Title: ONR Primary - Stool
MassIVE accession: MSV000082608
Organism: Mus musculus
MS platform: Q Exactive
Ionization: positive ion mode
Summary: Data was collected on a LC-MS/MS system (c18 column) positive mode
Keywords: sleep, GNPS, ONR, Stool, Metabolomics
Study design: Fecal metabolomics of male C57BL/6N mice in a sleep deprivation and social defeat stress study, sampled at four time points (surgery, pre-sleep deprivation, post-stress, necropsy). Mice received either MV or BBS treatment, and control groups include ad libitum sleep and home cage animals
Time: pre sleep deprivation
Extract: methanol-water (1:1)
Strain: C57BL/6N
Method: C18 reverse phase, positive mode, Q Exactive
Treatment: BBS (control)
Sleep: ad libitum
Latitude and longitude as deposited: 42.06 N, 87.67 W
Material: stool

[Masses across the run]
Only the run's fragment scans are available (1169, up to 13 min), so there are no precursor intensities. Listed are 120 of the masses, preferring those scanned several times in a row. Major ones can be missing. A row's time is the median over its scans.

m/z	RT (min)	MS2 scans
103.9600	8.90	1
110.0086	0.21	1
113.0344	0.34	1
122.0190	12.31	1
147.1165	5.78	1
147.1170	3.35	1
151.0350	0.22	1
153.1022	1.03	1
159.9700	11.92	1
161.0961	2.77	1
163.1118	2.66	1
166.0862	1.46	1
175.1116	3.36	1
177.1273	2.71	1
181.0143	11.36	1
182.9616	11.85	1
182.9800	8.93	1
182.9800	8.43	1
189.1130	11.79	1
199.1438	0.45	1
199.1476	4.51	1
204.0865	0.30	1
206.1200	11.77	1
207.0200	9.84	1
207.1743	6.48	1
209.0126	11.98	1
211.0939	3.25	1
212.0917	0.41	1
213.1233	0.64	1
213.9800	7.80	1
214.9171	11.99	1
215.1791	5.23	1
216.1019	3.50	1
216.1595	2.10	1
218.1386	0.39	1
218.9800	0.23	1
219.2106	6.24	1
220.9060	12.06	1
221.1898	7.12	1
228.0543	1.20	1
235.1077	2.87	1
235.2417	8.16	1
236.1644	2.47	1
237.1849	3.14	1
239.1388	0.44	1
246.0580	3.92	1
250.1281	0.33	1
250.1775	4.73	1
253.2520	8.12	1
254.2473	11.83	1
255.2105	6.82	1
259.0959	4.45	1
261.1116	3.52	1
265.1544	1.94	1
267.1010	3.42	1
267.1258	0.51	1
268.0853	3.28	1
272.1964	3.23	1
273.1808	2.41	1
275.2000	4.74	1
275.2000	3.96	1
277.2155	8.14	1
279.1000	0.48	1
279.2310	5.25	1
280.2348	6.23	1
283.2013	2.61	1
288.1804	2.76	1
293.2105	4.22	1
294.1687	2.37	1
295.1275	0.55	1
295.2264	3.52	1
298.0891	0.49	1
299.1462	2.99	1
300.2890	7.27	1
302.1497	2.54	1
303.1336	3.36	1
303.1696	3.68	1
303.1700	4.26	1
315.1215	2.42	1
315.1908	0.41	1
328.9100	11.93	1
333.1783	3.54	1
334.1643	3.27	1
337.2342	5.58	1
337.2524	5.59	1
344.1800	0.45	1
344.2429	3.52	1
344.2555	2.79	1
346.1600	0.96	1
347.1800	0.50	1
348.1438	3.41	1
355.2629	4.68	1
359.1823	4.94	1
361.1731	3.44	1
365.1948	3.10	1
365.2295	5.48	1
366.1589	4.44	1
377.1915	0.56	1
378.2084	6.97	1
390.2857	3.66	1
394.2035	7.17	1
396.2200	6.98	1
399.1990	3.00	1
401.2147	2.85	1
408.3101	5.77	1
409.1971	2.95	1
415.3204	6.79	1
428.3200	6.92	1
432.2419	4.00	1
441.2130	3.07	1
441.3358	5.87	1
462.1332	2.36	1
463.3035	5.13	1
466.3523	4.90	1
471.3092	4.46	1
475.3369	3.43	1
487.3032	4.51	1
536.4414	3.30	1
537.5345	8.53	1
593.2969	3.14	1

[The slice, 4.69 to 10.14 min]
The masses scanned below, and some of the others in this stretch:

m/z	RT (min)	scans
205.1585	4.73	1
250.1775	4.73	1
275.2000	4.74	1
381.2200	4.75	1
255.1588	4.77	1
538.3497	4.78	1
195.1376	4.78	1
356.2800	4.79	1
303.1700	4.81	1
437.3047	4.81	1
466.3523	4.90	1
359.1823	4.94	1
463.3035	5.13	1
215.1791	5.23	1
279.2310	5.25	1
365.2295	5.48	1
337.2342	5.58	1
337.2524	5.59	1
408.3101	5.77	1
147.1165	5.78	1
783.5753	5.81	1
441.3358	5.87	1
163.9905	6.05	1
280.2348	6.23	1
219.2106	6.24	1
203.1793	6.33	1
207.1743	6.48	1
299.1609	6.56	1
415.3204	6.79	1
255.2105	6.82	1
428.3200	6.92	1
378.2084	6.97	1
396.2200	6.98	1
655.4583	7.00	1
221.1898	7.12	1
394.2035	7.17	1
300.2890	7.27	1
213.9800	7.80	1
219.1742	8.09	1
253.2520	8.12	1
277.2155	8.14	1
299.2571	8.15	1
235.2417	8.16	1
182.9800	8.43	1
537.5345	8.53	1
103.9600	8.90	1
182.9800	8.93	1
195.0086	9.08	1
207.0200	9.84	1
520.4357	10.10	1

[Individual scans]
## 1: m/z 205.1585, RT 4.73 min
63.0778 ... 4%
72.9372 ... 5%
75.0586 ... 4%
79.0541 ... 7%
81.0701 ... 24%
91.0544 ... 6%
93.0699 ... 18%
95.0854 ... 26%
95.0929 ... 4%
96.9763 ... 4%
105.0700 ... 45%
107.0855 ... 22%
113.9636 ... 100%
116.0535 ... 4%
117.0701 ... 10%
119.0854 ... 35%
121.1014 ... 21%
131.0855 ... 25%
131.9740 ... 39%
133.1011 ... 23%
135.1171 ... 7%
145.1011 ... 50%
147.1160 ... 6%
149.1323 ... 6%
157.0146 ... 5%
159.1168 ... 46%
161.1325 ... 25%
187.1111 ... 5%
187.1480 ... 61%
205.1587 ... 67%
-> Mass differences fit H2O to 187.1480, C2H6O to 159.1168. Ion formula C14H21O+; adduct and structure open. Estimated probability 1.00.

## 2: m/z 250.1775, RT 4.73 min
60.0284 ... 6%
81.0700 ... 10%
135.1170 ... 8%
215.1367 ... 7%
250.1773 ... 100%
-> Tentatively 13-aminotridec-8-enoic acid, NCCCCC=CCCCCCCC(=O)O or a related isomer (C13H25NO2, [M+Na]+). Another ion of the same compound would help confirm this. Estimated probability 0.62.

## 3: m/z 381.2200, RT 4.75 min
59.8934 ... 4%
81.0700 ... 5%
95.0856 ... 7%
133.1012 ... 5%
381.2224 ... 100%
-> Tentative composition C20H33N2O3S+. Estimated probability 0.83.
Candidates for C20H32N2O3S [M+H]+, with the chance of each:
CC(C)(C)c1ccc(S(=O)(=O)CCNC(=O)C2CCCCC2(C)N)cc1 (12%)
none of these (88%)

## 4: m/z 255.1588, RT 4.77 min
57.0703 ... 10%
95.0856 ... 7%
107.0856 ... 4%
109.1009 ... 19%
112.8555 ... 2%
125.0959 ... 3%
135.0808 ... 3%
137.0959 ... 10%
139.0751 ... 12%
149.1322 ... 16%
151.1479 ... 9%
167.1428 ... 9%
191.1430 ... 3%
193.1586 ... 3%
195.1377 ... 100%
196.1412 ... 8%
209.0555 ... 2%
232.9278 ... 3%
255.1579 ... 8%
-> Mass differences fit C2H4O2 to 195.1377, C6H10O4 to 109.1009. Likely formula C14H22O4 ([M+H]+, ion C14H23O4+). Estimated probability 0.90.

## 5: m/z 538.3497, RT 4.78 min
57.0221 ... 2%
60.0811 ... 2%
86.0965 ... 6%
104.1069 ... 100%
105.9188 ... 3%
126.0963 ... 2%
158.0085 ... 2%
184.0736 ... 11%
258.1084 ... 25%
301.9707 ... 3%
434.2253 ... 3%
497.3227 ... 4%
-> A weak lead: LPC 18:1;O, C26H52NO8P, [M+H]+. Estimated probability 0.62.

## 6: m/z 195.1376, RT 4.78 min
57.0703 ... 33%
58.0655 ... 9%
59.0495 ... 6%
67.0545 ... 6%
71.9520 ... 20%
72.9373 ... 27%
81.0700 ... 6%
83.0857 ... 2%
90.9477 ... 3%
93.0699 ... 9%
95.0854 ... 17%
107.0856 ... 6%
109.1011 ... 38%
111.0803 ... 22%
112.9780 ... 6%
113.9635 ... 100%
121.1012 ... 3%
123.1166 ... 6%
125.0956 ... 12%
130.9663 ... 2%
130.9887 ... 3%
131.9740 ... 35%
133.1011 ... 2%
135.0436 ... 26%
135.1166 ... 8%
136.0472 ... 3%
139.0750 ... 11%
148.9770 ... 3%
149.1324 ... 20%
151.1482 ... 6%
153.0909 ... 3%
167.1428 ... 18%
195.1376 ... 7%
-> Mass differences fit CO to 167.1428, CH2O2 to 149.1324, C4H8 to 139.0750. Likely formula C12H18O2 ([M+H]+, ion C12H19O2+).

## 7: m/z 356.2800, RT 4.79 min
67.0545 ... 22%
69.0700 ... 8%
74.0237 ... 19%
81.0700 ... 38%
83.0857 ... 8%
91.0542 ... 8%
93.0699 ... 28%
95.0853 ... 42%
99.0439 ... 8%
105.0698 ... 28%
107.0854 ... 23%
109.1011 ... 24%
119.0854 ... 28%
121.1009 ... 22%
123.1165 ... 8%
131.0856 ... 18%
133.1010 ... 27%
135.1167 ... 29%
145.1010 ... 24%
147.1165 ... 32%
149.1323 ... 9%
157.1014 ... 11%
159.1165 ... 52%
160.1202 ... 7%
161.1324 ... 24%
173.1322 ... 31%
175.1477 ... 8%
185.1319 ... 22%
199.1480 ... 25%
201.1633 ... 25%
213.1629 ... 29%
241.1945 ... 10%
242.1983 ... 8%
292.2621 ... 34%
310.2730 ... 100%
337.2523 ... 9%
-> Likely formula C20H37NO4 ([M+H]+, ion C20H38NO4+). A better scan would help confirm this. Estimated probability 0.85.
Candidates for C20H37NO4 [M+H]+, with the chance of each:
18-(carboxymethylamino)octadec-9-enoic acid, O=C(O)CCCCCCCC=CCCCCCCCCNCC(=O)O (6%)
NC(CCCCCCCCC=CCCCCCCCC(=O)O)C(=O)O (in silico) (5%)
none of these (89%)

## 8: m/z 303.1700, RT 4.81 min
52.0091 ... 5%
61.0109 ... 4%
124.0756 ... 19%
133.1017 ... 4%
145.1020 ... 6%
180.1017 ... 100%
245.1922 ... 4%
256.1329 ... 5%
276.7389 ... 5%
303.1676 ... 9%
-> Tentative composition C17H23N2O3+. Estimated probability 0.60.

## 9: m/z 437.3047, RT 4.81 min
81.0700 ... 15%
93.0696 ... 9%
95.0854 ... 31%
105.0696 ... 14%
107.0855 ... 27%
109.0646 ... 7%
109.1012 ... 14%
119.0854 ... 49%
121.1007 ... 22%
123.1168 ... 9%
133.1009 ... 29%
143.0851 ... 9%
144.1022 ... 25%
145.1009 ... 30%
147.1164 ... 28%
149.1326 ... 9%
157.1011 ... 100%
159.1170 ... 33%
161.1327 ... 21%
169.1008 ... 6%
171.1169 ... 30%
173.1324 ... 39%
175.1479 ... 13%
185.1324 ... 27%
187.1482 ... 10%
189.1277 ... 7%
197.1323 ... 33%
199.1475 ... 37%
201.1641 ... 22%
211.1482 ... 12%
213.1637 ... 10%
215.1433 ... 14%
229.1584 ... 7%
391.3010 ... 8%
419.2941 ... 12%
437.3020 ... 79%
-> Mass differences fit H2O to 419.2941. Low-mass fragments fit 173.1324 C13H17+, 159.1170 C12H15+, 157.1011 C12H13+, 119.0854 C9H11+, 95.0854 C7H11+.

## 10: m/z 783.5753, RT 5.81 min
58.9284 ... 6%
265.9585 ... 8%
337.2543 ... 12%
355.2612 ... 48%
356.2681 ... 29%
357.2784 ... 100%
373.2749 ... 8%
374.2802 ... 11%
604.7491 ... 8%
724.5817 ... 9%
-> Likely formula C48H78O8 ([M+H]+, ion C48H79O8+). Estimated probability 0.71.
Candidates for C48H78O8 [M+H]+, with the chance of each:
CC(CCC(=O)O)C1CCC2C3C(O)CC4CC(OC(=O)CCC(C)C5CCC6C7C(O)CC8CC(O)CCC8(C)C7CC(O)C56C)CCC4(C)C3CCC12C (33%)
CC(CCC(=O)OC1CCC2(C)C(C1)CC(O)C1C2CC(O)C2(C)C(C(C)CCC(=O)O)CCC12)C1CCC2C3CCC4CC(O)CCC4(C)C3CC(O)C12C (10%)
CC(CCC(=O)OC1CCC2(C)C(C1)CC(O)C1C2CC(O)C2(C)C(C(C)CCC(=O)O)CCC12)C1CCC2C3C(O)CC4CC(O)CCC4(C)C3CCC12C (9%)
none of these (48%)

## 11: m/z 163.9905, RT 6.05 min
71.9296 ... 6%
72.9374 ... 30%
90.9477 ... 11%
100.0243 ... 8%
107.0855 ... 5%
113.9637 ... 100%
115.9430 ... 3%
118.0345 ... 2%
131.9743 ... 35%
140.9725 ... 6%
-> Reads as inorganic or metal-containing ion. Estimated probability 0.80.

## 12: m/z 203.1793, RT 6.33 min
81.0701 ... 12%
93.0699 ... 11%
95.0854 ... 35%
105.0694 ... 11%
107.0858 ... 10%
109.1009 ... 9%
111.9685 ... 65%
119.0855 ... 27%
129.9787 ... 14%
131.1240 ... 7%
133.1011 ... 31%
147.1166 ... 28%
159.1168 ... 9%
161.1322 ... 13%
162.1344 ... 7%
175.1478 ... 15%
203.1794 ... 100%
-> Mass differences fit C2H4 to 175.1478, C3H6 to 161.1322, C4H8 to 147.1166. Ion formula C15H23+; adduct and structure open. Estimated probability 1.00.

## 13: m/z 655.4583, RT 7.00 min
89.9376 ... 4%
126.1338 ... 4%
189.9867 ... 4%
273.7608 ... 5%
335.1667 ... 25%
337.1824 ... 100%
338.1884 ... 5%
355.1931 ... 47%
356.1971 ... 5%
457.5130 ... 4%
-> Formula candidates: C37H67O7S+, score 0.64. The first would be C37H66O7S as [M+H]+.

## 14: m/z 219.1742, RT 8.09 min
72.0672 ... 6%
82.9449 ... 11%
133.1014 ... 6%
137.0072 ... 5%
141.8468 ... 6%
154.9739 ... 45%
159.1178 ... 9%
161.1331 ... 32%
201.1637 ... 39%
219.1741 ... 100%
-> Mass differences fit H2O to 201.1637. Tentative composition C15H23O+.

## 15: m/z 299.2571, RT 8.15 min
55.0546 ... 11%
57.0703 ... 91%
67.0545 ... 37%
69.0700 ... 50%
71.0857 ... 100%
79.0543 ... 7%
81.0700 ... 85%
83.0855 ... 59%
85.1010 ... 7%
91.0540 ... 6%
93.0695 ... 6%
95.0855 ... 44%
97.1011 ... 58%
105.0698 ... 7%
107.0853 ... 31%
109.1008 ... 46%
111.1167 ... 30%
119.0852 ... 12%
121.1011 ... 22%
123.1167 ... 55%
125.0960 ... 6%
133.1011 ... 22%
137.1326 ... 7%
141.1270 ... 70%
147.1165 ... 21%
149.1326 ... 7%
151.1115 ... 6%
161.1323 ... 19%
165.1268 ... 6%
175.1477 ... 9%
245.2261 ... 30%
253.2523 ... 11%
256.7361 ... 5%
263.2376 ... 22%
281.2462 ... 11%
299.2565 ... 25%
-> Mass differences fit H2O to 281.2462, CH2O2 to 253.2523, 3 H2O to 245.2261. Likely formula C18H34O3 ([M+H]+, ion C18H35O3+). Estimated probability 0.83.

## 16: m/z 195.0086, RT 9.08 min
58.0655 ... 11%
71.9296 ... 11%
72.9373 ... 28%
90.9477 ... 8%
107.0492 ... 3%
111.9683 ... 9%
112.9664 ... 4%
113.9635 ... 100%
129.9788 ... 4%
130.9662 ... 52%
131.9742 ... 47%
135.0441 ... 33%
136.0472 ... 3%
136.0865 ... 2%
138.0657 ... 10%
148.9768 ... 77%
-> Reads as inorganic or metal-containing ion. Estimated probability 0.80.

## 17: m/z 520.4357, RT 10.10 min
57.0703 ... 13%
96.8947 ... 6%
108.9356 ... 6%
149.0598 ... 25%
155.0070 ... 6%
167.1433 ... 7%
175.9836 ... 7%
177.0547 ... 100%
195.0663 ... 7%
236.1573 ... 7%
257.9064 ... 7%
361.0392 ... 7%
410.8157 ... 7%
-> Likely formula C32H54O4 ([M+NH4]+, ion C32H58NO4+). A better scan would help confirm this. Estimated probability 0.92.

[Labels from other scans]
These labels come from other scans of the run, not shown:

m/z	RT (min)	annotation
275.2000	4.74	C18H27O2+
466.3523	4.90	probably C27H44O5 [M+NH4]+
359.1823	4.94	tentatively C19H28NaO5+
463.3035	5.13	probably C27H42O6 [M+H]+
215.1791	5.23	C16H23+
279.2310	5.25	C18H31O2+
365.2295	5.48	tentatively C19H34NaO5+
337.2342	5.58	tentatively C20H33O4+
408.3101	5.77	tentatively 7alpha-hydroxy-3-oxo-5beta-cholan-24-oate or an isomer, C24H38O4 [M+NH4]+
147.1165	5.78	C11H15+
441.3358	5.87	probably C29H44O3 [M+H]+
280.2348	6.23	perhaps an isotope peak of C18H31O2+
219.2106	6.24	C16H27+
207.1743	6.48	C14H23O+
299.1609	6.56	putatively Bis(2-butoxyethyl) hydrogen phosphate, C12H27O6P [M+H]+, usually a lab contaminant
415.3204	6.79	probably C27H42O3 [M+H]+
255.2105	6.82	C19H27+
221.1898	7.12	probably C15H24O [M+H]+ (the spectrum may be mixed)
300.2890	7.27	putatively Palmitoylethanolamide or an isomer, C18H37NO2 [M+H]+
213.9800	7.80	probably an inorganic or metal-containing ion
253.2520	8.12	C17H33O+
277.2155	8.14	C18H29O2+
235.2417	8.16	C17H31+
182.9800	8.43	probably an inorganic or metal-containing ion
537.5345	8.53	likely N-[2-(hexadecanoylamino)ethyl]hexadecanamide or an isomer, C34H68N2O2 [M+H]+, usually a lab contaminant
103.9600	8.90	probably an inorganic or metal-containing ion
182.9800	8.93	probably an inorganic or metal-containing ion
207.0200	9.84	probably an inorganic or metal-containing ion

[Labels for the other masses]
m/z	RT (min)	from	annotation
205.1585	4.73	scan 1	C14H21O+
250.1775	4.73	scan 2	tentatively 13-aminotridec-8-enoic acid or an isomer, C13H25NO2 [M+Na]+
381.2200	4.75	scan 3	tentatively C20H33N2O3S+
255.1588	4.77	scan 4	probably C14H22O4 [M+H]+
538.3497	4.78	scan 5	tentatively LPC 18:1;O, C26H52NO8P [M+H]+
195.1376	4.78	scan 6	probably C12H18O2 [M+H]+
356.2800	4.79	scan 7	probably C20H37NO4 [M+H]+
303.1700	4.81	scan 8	tentatively C17H23N2O3+
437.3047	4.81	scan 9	not assigned
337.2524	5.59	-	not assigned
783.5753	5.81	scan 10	probably C48H78O8 [M+H]+
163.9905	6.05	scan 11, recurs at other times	probably an inorganic or metal-containing ion (perhaps background, or a peak's tail)
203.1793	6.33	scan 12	C15H23+
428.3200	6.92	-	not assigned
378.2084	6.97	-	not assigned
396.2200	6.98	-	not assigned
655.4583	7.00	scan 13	not assigned
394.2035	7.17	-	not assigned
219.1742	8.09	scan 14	tentatively C15H23O+
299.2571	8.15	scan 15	probably C18H34O3 [M+H]+
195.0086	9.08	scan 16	probably an inorganic or metal-containing ion
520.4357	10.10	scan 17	probably C32H54O4 [M+NH4]+